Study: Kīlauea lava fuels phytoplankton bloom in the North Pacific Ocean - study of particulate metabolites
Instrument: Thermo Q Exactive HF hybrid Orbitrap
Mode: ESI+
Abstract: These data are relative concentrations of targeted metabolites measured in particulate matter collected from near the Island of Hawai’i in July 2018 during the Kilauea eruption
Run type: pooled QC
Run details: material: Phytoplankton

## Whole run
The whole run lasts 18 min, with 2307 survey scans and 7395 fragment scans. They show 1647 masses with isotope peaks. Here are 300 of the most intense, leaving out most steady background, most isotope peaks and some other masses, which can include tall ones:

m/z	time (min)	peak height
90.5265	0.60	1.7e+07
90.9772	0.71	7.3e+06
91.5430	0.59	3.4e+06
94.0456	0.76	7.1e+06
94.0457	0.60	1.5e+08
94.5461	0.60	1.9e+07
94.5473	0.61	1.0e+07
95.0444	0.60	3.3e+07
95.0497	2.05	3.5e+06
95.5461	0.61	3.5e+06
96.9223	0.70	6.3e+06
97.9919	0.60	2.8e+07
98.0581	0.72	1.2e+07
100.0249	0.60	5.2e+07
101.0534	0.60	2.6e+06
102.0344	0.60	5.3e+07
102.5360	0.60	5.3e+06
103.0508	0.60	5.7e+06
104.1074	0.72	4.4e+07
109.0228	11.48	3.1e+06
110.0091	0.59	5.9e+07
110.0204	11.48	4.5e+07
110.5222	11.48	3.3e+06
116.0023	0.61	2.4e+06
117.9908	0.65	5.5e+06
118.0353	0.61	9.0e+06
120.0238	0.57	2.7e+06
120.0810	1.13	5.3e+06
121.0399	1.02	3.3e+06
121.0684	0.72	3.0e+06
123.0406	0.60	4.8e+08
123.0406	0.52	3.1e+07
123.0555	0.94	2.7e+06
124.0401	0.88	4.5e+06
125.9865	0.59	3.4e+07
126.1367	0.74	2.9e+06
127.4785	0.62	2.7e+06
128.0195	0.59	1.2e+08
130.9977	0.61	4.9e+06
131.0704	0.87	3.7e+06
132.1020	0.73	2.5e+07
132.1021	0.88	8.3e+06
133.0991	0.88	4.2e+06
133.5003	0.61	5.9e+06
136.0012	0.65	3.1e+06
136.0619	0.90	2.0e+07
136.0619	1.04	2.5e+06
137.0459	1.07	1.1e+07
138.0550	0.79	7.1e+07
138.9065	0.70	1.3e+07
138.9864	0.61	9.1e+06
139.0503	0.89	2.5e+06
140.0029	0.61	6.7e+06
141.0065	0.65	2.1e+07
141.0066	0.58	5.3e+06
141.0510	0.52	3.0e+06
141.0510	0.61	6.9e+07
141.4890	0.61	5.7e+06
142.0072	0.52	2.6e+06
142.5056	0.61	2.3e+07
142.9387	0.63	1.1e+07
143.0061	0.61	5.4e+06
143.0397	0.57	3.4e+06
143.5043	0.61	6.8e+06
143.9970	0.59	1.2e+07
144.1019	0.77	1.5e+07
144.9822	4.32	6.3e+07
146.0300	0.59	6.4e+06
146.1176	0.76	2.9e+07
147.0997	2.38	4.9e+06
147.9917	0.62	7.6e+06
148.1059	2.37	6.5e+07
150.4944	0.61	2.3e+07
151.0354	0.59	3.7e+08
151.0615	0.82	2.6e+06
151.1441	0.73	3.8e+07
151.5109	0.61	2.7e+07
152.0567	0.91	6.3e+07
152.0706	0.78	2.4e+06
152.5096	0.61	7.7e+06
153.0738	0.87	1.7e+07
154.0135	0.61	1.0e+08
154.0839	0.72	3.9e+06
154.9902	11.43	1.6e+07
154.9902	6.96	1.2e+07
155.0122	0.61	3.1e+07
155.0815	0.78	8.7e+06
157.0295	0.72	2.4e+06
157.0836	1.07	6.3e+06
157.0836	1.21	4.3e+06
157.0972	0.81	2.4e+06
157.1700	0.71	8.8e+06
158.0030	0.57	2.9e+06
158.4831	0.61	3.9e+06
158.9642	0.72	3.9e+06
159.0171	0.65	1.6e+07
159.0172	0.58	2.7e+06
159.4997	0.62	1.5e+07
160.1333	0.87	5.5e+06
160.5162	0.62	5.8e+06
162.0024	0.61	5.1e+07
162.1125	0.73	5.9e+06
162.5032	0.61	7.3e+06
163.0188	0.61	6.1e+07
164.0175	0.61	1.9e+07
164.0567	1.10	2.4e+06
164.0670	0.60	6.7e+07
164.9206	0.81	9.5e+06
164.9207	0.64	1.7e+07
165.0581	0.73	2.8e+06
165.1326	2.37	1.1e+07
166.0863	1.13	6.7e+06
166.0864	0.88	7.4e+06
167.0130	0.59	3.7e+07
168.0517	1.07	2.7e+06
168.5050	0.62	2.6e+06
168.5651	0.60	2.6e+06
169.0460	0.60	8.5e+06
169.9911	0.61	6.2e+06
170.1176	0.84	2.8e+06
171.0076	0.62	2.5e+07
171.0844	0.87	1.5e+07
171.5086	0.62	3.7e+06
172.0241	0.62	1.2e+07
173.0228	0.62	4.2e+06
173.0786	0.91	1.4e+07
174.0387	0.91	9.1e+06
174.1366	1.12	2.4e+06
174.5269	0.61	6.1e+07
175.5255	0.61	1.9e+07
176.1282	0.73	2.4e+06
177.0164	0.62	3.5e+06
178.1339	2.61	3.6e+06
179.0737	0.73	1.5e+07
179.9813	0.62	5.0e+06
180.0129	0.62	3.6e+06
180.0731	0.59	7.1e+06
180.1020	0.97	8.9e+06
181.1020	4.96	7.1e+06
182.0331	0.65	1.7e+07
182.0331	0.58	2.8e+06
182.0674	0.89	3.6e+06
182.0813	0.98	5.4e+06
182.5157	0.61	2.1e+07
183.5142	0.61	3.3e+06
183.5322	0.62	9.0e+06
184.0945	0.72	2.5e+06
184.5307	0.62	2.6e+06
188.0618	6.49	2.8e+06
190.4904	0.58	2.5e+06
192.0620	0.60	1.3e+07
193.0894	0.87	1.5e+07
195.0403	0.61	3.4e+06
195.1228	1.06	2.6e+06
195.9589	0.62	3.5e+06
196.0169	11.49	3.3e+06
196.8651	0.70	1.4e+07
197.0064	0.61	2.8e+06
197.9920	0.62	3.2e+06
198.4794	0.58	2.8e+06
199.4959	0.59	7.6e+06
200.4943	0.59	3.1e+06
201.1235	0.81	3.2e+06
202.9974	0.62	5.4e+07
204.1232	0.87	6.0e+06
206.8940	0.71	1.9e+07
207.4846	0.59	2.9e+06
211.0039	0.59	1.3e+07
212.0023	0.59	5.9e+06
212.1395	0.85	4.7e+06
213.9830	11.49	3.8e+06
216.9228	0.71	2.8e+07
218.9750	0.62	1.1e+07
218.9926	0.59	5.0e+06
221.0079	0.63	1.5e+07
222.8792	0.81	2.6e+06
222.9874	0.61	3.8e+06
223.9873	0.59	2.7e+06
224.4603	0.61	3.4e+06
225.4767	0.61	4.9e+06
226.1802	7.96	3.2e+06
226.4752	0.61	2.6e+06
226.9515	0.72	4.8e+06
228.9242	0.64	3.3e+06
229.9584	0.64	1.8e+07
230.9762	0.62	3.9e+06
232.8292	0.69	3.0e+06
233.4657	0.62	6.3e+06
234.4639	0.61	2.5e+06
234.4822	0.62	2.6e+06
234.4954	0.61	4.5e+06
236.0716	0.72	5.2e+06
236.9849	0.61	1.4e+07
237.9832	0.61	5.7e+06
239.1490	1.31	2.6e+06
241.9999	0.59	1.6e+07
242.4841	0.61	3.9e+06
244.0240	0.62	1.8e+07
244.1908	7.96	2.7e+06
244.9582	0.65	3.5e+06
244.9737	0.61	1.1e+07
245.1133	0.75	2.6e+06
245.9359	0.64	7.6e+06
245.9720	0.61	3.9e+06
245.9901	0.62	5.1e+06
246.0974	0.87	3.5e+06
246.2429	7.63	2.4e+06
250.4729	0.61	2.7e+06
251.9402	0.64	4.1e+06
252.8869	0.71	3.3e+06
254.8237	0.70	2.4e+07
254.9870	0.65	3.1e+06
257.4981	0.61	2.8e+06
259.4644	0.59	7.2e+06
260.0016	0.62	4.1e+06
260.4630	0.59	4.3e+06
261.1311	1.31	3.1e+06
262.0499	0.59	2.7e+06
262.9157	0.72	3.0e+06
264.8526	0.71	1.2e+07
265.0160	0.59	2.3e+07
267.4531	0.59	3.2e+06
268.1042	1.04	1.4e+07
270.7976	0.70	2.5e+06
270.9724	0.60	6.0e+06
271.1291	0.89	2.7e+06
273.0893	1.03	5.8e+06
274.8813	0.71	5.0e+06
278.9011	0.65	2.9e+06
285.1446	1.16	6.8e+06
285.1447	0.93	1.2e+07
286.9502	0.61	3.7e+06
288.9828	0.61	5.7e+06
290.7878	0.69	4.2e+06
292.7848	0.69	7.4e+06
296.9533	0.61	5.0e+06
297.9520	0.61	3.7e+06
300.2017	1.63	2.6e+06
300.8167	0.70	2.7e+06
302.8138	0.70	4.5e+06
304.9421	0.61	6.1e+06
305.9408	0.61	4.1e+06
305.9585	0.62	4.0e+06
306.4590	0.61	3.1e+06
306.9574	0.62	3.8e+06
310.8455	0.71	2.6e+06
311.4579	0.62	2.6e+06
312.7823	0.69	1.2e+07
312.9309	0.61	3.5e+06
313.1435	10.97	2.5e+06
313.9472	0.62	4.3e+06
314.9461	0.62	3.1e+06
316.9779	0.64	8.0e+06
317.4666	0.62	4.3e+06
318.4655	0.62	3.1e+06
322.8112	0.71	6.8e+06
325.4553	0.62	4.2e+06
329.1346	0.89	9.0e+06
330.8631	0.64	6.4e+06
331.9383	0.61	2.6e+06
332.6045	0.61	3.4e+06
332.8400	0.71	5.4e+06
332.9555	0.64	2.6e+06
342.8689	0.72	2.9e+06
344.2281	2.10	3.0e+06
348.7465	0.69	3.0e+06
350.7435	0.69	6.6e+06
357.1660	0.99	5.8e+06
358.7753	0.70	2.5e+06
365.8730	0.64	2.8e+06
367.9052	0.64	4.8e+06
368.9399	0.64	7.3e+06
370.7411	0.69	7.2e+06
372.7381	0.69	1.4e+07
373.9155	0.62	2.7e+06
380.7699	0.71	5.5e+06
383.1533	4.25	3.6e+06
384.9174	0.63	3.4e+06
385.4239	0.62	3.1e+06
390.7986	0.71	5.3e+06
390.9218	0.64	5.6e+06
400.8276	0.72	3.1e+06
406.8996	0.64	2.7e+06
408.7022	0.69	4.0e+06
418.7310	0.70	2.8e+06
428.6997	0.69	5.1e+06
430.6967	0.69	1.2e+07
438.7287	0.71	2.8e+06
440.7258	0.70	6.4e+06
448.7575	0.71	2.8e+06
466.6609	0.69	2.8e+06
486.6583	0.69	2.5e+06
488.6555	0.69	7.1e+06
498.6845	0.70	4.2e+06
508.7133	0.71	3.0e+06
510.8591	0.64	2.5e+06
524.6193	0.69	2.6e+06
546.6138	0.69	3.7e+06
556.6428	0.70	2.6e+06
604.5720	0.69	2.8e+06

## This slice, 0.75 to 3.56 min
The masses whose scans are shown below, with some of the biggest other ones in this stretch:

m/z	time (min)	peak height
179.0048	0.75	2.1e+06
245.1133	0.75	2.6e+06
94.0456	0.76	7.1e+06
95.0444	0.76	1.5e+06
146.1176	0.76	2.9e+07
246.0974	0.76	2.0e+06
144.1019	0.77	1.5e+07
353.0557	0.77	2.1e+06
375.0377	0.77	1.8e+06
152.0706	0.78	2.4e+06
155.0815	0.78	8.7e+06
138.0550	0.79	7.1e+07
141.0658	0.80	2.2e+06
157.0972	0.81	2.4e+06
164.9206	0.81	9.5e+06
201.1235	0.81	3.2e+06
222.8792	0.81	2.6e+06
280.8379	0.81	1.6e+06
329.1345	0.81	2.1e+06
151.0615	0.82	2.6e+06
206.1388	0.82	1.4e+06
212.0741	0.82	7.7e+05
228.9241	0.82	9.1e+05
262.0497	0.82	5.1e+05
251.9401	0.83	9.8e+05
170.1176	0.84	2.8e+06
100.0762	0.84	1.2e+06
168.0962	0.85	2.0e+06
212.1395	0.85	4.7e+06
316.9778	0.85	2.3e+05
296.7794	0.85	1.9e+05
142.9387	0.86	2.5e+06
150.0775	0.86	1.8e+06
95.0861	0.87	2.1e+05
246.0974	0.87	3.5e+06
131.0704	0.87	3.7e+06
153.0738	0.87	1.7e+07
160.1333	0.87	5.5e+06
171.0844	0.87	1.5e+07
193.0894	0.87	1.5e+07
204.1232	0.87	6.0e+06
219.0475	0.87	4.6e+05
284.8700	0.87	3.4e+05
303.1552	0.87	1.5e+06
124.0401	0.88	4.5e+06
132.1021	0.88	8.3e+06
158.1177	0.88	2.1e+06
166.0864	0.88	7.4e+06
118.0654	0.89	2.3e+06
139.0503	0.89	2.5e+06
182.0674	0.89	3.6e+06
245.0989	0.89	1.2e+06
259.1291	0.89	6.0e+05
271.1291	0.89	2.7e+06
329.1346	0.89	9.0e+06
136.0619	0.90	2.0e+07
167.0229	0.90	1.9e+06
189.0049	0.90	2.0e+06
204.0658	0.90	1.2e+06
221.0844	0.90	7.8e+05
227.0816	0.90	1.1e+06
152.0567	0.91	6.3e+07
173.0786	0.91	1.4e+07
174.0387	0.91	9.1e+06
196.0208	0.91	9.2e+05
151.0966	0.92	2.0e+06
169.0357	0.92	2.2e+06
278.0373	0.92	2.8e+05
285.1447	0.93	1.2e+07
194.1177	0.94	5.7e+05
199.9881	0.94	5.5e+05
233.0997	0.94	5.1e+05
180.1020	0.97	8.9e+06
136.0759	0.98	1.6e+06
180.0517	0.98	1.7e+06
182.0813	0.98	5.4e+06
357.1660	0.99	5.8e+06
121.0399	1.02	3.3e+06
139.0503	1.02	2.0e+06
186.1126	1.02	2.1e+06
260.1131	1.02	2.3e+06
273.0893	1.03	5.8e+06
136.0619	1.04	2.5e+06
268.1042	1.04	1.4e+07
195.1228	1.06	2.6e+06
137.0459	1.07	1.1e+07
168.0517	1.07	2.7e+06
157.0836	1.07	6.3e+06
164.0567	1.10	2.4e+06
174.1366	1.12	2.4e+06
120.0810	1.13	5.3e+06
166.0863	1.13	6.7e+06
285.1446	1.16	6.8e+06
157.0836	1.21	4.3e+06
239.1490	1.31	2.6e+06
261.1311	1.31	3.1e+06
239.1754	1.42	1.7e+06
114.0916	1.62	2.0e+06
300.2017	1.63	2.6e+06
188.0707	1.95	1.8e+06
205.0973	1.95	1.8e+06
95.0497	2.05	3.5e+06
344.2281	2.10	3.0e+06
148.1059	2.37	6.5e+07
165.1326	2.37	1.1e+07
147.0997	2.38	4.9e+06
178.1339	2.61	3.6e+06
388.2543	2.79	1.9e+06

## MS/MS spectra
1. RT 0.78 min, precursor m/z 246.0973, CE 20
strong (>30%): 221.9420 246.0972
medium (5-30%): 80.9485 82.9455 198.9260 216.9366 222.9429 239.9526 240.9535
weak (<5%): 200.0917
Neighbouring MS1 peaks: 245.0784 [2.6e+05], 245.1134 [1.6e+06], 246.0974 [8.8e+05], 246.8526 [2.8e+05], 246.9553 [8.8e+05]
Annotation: Ion formula C10H16NO6+; adduct and structure open. This scan alone may not settle the call. The spectrum may be mixed.

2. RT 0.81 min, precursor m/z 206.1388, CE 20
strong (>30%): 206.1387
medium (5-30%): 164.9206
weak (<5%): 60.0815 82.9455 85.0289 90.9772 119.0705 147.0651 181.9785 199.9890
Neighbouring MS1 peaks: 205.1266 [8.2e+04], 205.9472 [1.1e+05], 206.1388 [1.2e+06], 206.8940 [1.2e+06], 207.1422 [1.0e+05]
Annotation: Ion formula probably C9H20NO4+. The spectrum may be mixed.

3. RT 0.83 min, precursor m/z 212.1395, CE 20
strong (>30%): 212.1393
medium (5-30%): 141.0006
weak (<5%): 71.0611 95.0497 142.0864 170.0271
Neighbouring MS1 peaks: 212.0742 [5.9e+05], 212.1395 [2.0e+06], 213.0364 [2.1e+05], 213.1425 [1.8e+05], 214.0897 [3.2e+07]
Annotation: Ion formula C10H18N3O2+; adduct and structure open. This scan alone may not settle the call.

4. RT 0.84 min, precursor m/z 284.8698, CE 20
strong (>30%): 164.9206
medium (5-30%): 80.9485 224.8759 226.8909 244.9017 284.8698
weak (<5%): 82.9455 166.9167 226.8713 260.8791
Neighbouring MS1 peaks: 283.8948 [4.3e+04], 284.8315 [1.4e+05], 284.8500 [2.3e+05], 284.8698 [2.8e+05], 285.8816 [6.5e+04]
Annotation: Reads as inorganic or metal-containing ion. The spectrum may be mixed.

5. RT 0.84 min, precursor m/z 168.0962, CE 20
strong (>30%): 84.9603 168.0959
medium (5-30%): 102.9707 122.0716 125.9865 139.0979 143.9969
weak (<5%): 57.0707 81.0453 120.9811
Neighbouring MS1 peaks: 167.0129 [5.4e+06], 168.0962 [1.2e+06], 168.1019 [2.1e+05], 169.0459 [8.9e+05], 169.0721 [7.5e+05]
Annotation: Not annotated. The spectrum may be mixed.

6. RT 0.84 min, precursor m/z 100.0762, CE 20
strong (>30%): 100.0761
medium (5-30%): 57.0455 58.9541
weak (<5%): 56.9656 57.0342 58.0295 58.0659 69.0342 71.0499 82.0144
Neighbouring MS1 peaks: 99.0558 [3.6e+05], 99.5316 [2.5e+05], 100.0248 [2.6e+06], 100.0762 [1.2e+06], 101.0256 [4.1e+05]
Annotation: Neutral losses: C2H2O to 58.0659, C3H6 to 58.0295. The spectrum may be mixed.

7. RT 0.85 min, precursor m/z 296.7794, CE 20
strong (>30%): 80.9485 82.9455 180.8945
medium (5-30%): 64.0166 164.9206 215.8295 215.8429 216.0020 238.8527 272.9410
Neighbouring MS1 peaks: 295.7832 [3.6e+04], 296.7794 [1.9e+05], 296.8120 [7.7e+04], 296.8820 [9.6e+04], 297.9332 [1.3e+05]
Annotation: Reads as inorganic or metal-containing ion. The spectrum may be mixed.

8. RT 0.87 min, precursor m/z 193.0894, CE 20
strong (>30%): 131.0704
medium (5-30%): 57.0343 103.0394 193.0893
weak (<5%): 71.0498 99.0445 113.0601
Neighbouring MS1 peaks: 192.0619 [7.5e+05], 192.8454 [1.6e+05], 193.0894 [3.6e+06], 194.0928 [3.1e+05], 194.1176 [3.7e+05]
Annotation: Likely formula C8H17O3S ([M]+, ion C8H17O3S+).
Annotated peaks: 193.0893 precursor | 131.0704 C6H11O3+ | 113.0601 C6H9O2+ | 103.0394 C4H7O3+ | 57.0343 C3H5O+
Chance of each structure for C8H17O3S [M]+: COC(=O)CC(O)CC[S+](C)C (in silico) (0.14) | not listed (0.86)

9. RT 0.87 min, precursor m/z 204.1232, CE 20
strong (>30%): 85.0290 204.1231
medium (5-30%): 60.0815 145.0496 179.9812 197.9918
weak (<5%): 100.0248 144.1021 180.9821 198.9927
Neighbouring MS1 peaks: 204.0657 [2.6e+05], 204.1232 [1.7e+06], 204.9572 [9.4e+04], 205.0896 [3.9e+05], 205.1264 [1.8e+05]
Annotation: Ion formula C9H18NO4+; adduct and structure open. Likely class: Carboxylic acids and derivatives.
Annotated peaks: 204.1231 precursor | 145.0496 C6H9O4+ | 144.1021 C7H14NO2+ | 85.0290 C4H5O2+ | 60.0815 C3H10N+

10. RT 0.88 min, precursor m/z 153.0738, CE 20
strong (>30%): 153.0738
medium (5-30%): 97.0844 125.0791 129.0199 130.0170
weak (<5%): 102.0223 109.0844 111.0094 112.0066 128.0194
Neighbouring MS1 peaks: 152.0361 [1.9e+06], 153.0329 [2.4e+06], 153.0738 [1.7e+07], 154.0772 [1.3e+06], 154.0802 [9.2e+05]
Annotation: Neutral losses: CO to 125.0791, CO2 to 109.0844.

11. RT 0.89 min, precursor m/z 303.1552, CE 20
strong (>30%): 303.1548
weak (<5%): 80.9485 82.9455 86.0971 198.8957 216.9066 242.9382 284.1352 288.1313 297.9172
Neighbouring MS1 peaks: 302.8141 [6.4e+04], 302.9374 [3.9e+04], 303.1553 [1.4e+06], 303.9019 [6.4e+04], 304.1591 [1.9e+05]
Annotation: Ion formula C13H23N2O6+; adduct and structure open. This scan alone may not settle the call.

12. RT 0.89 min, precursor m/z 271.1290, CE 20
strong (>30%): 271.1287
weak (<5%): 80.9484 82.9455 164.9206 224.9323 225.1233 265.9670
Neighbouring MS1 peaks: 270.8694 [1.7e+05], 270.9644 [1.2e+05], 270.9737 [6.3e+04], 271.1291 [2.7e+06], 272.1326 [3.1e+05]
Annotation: Ion formula C12H19N2O5+; adduct and structure open. This scan alone may not settle the call.

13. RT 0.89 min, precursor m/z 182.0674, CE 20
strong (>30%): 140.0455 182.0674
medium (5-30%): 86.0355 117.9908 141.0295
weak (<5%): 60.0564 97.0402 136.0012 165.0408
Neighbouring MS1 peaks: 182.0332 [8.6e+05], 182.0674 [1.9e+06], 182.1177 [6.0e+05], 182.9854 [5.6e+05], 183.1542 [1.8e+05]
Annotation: Likely formula C6H7N5O2 ([M+H]+, ion C6H8N5O2+).
Annotated peaks: 182.0674 precursor | 140.0455 C5H6N3O2+
Chance of each structure for C6H7N5O2 [M+H]+: NC1=NC(=O)C2NC=NC2C(=O)N1 (0.12) | 4-hydroxy-2-imino-1,4a,8,8a-tetrahydropteridin-7-one, NC1=NC2NC(=O)C=NC2C(=O)N1 (0.11) | NC(N)=NC(=O)c1c[nH]c(=O)cn1 (in silico) (0.06) | 2-amino-4a,5,7,8-tetrahydropteridine-4,6-dione, NC1=NC(=O)C2NC(=O)CNC2=N1 (0.05) | not listed (0.66)

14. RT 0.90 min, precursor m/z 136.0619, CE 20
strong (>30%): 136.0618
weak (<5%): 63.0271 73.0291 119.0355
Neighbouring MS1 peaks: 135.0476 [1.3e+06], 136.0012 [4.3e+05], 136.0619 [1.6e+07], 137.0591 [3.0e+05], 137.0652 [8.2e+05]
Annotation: Ion formula C5H6N5+; adduct and structure open. This scan alone may not settle the call.

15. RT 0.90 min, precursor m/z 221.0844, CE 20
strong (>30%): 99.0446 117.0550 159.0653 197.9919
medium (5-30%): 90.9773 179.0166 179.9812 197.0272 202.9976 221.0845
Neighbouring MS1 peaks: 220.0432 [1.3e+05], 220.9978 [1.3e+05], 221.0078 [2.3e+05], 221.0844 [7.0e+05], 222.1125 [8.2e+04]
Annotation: Ion formula probably C9H17O4S+. The call may need more than this one scan.
Annotated peaks: 221.0845 precursor | 159.0653 C7H11O4+ | 117.0550 C5H9O3+ | 99.0446 C5H7O2+
Chance of each structure for C9H17O4S [M]+: CC(=O)OC(CC[S+](C)C)CC(=O)O (in silico) (0.06) | CC(=O)OCC(C[S+](C)C)OC(C)=O (in silico) (0.03) | COC(=O)CC(C[S+](C)C)OC(C)=O (in silico) (0.03) | not listed (0.88)

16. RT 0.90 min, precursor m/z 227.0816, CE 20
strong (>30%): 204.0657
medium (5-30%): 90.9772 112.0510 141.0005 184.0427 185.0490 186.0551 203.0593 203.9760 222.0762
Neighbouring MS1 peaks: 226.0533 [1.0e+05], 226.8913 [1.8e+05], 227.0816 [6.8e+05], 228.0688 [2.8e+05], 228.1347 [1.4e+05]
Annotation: Unassigned.

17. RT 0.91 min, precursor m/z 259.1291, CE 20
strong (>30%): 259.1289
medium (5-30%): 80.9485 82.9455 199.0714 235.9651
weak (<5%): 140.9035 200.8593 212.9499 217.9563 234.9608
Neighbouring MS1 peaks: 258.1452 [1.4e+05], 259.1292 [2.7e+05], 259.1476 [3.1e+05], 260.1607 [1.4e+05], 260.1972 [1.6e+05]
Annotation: Ion formula probably C11H19N2O5+. The call may need more than this one scan. The spectrum may be mixed.

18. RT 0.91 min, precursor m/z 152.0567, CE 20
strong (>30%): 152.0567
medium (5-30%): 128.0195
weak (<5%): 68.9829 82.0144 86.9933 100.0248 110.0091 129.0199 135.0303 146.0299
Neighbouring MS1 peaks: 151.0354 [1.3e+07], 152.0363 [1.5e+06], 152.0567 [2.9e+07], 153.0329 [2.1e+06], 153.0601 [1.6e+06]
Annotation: Ion formula C5H6N5O+; adduct and structure open. This scan alone may not settle the call.

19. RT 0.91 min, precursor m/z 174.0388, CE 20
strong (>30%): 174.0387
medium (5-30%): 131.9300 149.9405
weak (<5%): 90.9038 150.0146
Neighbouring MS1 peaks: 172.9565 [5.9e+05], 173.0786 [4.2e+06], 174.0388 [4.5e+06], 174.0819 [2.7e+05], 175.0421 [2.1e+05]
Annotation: Comes out with scan 18, and together they fit one molecule, C5H5N5O, as [M+H]+ there and [M+Na]+ here. The ion is then C5H5N5NaO+.

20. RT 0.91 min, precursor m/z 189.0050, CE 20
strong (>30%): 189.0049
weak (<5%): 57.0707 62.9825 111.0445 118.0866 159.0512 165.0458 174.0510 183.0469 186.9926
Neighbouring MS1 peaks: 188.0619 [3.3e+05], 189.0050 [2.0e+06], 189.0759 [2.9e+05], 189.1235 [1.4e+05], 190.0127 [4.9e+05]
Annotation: No annotation.

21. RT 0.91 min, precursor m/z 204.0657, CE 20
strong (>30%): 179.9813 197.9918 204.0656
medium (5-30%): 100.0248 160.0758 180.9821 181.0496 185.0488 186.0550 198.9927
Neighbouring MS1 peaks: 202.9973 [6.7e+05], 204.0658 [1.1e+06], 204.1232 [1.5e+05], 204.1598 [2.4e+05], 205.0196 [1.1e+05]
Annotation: Neutral losses: H2O to 186.0550.

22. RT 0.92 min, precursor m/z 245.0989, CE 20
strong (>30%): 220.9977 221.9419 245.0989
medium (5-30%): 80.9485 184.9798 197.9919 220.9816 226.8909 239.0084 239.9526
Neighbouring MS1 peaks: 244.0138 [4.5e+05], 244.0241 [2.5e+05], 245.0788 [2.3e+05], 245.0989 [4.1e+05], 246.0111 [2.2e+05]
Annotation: No confident match or formula. The spectrum may be mixed.

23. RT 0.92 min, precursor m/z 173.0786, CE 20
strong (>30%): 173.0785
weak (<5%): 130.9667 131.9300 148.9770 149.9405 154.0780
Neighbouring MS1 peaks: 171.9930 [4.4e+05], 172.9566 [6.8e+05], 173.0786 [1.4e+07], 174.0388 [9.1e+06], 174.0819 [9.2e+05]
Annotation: Reads as inorganic or metal-containing ion.

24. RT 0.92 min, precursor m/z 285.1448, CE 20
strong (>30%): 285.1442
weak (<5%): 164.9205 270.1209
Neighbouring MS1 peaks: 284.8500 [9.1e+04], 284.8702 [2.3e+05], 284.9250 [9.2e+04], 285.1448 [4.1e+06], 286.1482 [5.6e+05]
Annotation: Ion formula C13H21N2O5+; adduct and structure open. This scan alone may not settle the call.

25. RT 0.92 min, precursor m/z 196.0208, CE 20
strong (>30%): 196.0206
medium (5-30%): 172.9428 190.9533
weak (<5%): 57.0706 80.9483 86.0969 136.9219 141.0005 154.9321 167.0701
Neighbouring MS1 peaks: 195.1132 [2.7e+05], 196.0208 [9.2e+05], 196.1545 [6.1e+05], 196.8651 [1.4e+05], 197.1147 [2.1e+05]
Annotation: Elutes with scan 18, and together they fit one molecule, C5H5N5O, as [M+H]+ there and [M+2Na-H]+ here. Without that clue: Unknown.

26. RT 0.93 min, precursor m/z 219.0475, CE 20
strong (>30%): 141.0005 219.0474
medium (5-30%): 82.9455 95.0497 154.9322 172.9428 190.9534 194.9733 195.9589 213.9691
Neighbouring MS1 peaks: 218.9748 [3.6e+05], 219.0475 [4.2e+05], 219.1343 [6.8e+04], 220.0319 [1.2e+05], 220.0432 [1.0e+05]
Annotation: C12H10O2S, seen as [M+H]+; assigned to Diphenylsulfone, O=S(=O)(c1ccccc1)c1ccccc1. The spectrum may be mixed.

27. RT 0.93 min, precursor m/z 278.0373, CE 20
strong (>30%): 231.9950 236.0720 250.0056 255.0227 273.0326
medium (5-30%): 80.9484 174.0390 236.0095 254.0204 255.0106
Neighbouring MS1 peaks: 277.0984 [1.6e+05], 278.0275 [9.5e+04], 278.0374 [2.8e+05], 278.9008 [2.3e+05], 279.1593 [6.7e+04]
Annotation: Neutral losses: C2H4 to 250.0056, C2H6O to 231.9950.

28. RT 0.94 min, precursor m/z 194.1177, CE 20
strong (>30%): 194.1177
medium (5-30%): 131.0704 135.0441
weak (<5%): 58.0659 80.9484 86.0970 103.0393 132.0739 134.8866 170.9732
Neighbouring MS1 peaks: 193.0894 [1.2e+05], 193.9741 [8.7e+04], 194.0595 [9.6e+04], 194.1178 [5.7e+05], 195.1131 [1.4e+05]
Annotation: Ion formula probably C11H16NO2+.

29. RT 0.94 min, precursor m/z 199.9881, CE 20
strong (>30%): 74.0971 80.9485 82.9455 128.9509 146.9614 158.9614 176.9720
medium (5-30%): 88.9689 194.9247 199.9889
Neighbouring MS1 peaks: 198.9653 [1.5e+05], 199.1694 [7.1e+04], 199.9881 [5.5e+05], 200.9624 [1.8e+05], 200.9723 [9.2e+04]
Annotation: Unknown.

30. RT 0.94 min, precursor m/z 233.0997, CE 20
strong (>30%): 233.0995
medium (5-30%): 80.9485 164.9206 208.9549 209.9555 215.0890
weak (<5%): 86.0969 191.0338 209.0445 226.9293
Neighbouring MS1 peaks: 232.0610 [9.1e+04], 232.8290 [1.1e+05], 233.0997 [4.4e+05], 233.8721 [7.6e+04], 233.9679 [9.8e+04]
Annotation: Ion formula probably C8H18NaO6+.

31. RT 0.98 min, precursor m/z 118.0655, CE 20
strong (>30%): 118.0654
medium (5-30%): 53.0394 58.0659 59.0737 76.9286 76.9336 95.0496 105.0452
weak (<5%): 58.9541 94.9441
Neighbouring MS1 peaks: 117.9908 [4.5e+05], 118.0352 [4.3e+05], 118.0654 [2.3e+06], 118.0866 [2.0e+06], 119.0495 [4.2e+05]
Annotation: Ion formula probably C8H8N+. The spectrum may be mixed.

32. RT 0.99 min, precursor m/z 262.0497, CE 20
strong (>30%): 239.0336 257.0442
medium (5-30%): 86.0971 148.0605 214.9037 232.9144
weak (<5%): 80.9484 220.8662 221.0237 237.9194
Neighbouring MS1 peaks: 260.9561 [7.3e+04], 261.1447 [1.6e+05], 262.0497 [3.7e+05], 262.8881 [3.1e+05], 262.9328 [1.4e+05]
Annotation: Unassigned.

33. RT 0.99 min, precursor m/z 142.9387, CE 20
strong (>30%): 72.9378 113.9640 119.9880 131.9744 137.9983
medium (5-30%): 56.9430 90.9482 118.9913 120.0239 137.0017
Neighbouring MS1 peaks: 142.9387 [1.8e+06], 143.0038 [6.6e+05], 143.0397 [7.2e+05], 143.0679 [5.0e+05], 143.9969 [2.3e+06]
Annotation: Reads as inorganic or metal-containing ion. The spectrum may be mixed.

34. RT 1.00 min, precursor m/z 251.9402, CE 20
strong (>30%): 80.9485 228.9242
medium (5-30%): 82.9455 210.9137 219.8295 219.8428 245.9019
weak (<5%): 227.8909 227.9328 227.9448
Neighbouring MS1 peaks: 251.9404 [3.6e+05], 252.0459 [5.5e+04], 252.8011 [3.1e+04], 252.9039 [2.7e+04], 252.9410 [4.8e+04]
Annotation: Reads as inorganic or metal-containing ion.

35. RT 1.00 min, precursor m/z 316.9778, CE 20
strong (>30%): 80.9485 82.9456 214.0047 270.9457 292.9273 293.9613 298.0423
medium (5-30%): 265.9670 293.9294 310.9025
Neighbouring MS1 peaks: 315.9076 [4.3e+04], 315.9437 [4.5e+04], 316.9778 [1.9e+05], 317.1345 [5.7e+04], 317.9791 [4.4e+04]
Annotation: Reads as inorganic or metal-containing ion.

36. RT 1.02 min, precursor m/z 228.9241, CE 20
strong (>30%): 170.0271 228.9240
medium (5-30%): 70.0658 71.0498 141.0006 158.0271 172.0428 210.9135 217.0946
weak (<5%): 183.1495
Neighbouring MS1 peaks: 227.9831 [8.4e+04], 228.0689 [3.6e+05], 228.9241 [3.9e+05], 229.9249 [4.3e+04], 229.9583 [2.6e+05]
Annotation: Neutral losses: H2O to 210.9135.

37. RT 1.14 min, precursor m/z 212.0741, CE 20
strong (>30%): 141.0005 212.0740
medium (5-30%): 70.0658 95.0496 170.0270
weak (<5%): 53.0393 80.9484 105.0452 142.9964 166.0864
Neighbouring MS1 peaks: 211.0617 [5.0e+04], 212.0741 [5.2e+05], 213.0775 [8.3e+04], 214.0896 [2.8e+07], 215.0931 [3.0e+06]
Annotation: Tentatively 1-(benzenesulfonyl)pyrrolidine, O=S(=O)(c1ccccc1)N1CCCC1 or a related isomer (C10H13NO2S, [M+H]+).
Annotated peaks: 212.0740 precursor | 170.0270 C7H8NO2S+ | 141.0005 C6H5O2S+ | 95.0496 C6H7O+ | 70.0658 C4H8N+ | 53.0393 C4H5+
Chance of each structure for C10H13NO2S [M+H]+: 1-(benzenesulfonyl)pyrrolidine, O=S(=O)(c1ccccc1)N1CCCC1 (0.43) | not listed (0.57)

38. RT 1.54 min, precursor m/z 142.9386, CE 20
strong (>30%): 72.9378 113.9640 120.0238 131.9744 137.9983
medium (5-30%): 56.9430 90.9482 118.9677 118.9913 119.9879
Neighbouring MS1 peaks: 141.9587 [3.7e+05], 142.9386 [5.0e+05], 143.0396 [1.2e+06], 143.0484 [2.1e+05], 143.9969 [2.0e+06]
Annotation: Reads as inorganic or metal-containing ion. The spectrum may be mixed.

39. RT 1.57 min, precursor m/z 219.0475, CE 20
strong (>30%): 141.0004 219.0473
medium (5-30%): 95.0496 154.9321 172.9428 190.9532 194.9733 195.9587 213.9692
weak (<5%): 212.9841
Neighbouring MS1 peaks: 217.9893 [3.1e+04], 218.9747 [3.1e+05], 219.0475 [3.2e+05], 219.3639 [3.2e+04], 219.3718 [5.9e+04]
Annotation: C12H10O2S, seen as [M+H]+; assigned to Diphenylsulfone, O=S(=O)(c1ccccc1)c1ccccc1. The spectrum may be mixed.

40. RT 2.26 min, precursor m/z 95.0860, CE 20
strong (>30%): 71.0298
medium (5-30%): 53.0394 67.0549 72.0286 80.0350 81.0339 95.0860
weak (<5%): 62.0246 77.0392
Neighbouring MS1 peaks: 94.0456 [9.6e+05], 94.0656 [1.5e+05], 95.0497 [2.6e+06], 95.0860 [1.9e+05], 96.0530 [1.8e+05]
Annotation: Ion formula probably C7H11+. The spectrum may be mixed.

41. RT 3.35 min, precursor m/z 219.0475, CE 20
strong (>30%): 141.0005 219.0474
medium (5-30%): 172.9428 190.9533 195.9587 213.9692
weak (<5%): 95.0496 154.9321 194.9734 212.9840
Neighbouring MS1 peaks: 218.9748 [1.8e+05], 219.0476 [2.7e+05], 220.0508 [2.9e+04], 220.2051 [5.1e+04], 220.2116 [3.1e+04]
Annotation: C12H10O2S, seen as [M+H]+; assigned to Diphenylsulfone, O=S(=O)(c1ccccc1)c1ccccc1.

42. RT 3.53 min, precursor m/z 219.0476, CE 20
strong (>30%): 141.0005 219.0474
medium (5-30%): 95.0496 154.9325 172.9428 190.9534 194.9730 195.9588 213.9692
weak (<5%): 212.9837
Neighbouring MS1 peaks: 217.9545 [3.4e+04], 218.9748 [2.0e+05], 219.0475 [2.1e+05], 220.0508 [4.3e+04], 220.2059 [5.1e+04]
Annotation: C12H10O2S, seen as [M+H]+; assigned to Diphenylsulfone, O=S(=O)(c1ccccc1)c1ccccc1. The spectrum may be mixed.

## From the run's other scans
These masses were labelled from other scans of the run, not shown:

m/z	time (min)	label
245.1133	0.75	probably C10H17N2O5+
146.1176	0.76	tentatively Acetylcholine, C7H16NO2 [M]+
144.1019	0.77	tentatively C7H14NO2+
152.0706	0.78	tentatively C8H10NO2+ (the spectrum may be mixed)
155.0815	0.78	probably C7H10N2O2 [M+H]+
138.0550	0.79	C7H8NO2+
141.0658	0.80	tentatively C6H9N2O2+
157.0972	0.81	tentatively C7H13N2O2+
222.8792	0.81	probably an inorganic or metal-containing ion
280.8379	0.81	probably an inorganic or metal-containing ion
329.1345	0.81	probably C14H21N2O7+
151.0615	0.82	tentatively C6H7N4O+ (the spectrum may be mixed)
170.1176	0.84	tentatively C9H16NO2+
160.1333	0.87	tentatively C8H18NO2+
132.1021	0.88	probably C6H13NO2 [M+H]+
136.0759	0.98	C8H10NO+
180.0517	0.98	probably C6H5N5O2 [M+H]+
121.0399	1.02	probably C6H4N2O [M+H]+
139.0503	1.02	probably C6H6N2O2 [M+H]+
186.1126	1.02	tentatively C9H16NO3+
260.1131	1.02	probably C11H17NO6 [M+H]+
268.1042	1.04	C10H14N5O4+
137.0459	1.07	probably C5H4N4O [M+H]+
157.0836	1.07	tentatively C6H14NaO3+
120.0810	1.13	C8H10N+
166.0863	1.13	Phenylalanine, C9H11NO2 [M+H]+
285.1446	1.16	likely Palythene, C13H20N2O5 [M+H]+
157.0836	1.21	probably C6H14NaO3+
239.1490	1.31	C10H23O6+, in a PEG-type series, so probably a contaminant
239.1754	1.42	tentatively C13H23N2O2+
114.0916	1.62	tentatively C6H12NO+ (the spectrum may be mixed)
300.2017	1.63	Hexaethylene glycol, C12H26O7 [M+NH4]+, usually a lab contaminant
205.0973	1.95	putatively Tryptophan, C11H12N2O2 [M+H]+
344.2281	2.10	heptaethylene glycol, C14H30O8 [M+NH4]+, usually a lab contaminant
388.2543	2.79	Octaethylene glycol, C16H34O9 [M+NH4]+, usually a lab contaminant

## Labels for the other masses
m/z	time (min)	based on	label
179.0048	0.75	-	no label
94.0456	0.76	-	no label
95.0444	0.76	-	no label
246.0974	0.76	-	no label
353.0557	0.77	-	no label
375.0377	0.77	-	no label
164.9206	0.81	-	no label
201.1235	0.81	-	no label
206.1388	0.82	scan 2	tentatively C9H20NO4+ (the spectrum may be mixed)
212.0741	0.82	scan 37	tentatively 1-(benzenesulfonyl)pyrrolidine or an isomer, C10H13NO2S [M+H]+
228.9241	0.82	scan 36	no label
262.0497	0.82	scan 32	no label
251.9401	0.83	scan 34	probably an inorganic or metal-containing ion
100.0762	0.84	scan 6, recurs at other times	no label (perhaps background, or a peak's tail)
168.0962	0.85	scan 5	no label
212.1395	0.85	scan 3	probably C10H18N3O2+
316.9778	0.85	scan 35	probably an inorganic or metal-containing ion
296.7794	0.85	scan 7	probably an inorganic or metal-containing ion
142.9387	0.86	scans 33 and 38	probably an inorganic or metal-containing ion
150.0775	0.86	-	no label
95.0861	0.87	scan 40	tentatively C7H11+ (the spectrum may be mixed)
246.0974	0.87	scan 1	probably C10H16NO6+ (the spectrum may be mixed)
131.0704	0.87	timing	probably an in-source fragment of the molecule that gives 193.0894 (C8H17O3S)
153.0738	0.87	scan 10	no label
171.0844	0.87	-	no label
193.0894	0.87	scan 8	probably C8H17O3S [M]+
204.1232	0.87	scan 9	C9H18NO4+
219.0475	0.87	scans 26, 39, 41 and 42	likely Diphenylsulfone, C12H10O2S [M+H]+ (the spectrum may be mixed), usually a lab contaminant
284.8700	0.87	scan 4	probably an inorganic or metal-containing ion
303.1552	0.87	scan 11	probably C13H23N2O6+
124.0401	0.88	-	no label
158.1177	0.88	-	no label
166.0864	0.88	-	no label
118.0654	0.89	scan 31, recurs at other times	tentatively C8H8N+ (the spectrum may be mixed) (perhaps background, or a peak's tail)
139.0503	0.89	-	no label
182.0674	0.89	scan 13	probably C6H7N5O2 [M+H]+
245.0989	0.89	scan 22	no label
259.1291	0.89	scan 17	tentatively C11H19N2O5+ (the spectrum may be mixed)
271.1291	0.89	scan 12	probably C12H19N2O5+
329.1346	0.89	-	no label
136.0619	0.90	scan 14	probably C5H6N5+
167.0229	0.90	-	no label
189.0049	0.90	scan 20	no label
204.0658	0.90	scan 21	no label
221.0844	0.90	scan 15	tentatively C9H17O4S+
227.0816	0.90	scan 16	no label
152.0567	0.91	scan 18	probably C5H6N5O+, which with 174.0387 and 196.0208 fits [M+H]+ of C5H5N5O
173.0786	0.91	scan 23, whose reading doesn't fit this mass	no label
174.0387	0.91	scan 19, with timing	probably [M+Na]+ of the molecule that gives 152.0567 (C5H5N5O)
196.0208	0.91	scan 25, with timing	probably [M+2Na-H]+ of the molecule that gives 152.0567 (C5H5N5O)
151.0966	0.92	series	probably an ethoxylated polymer, in a series 44.026 Da apart in neutral mass
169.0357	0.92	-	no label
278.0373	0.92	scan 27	no label
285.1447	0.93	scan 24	probably C13H21N2O5+
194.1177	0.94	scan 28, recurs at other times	tentatively C11H16NO2+ (perhaps background, or a peak's tail)
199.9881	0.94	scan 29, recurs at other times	no label (perhaps background, or a peak's tail)
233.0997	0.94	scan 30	tentatively C8H18NaO6+
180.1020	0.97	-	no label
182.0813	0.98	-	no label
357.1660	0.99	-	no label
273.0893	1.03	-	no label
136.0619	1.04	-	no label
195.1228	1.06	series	probably an ethoxylated polymer, in a series 44.026 Da apart in neutral mass
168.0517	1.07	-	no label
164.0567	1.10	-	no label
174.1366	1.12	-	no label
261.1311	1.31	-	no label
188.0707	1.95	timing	probably [M+H-NH3]+ of the molecule that gives 205.0973 (putatively Tryptophan)
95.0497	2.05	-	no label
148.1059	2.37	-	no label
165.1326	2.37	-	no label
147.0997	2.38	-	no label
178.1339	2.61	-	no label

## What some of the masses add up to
- At 0.87 min, 2 masses probably come from one molecule, C8H17O3S: 193.0894 [M]+ and 131.0704 fragment.
- At 0.91 min, 3 masses probably come from one molecule, C5H5N5O: 152.0567 [M+H]+, 174.0387 [M+Na]+ and 196.0208 [M+2Na-H]+.
- At 1.95 min, 2 masses probably come from one molecule, putatively Tryptophan (C11H12N2O2): 205.0973 [M+H]+ and 188.0707 [M+H-NH3]+.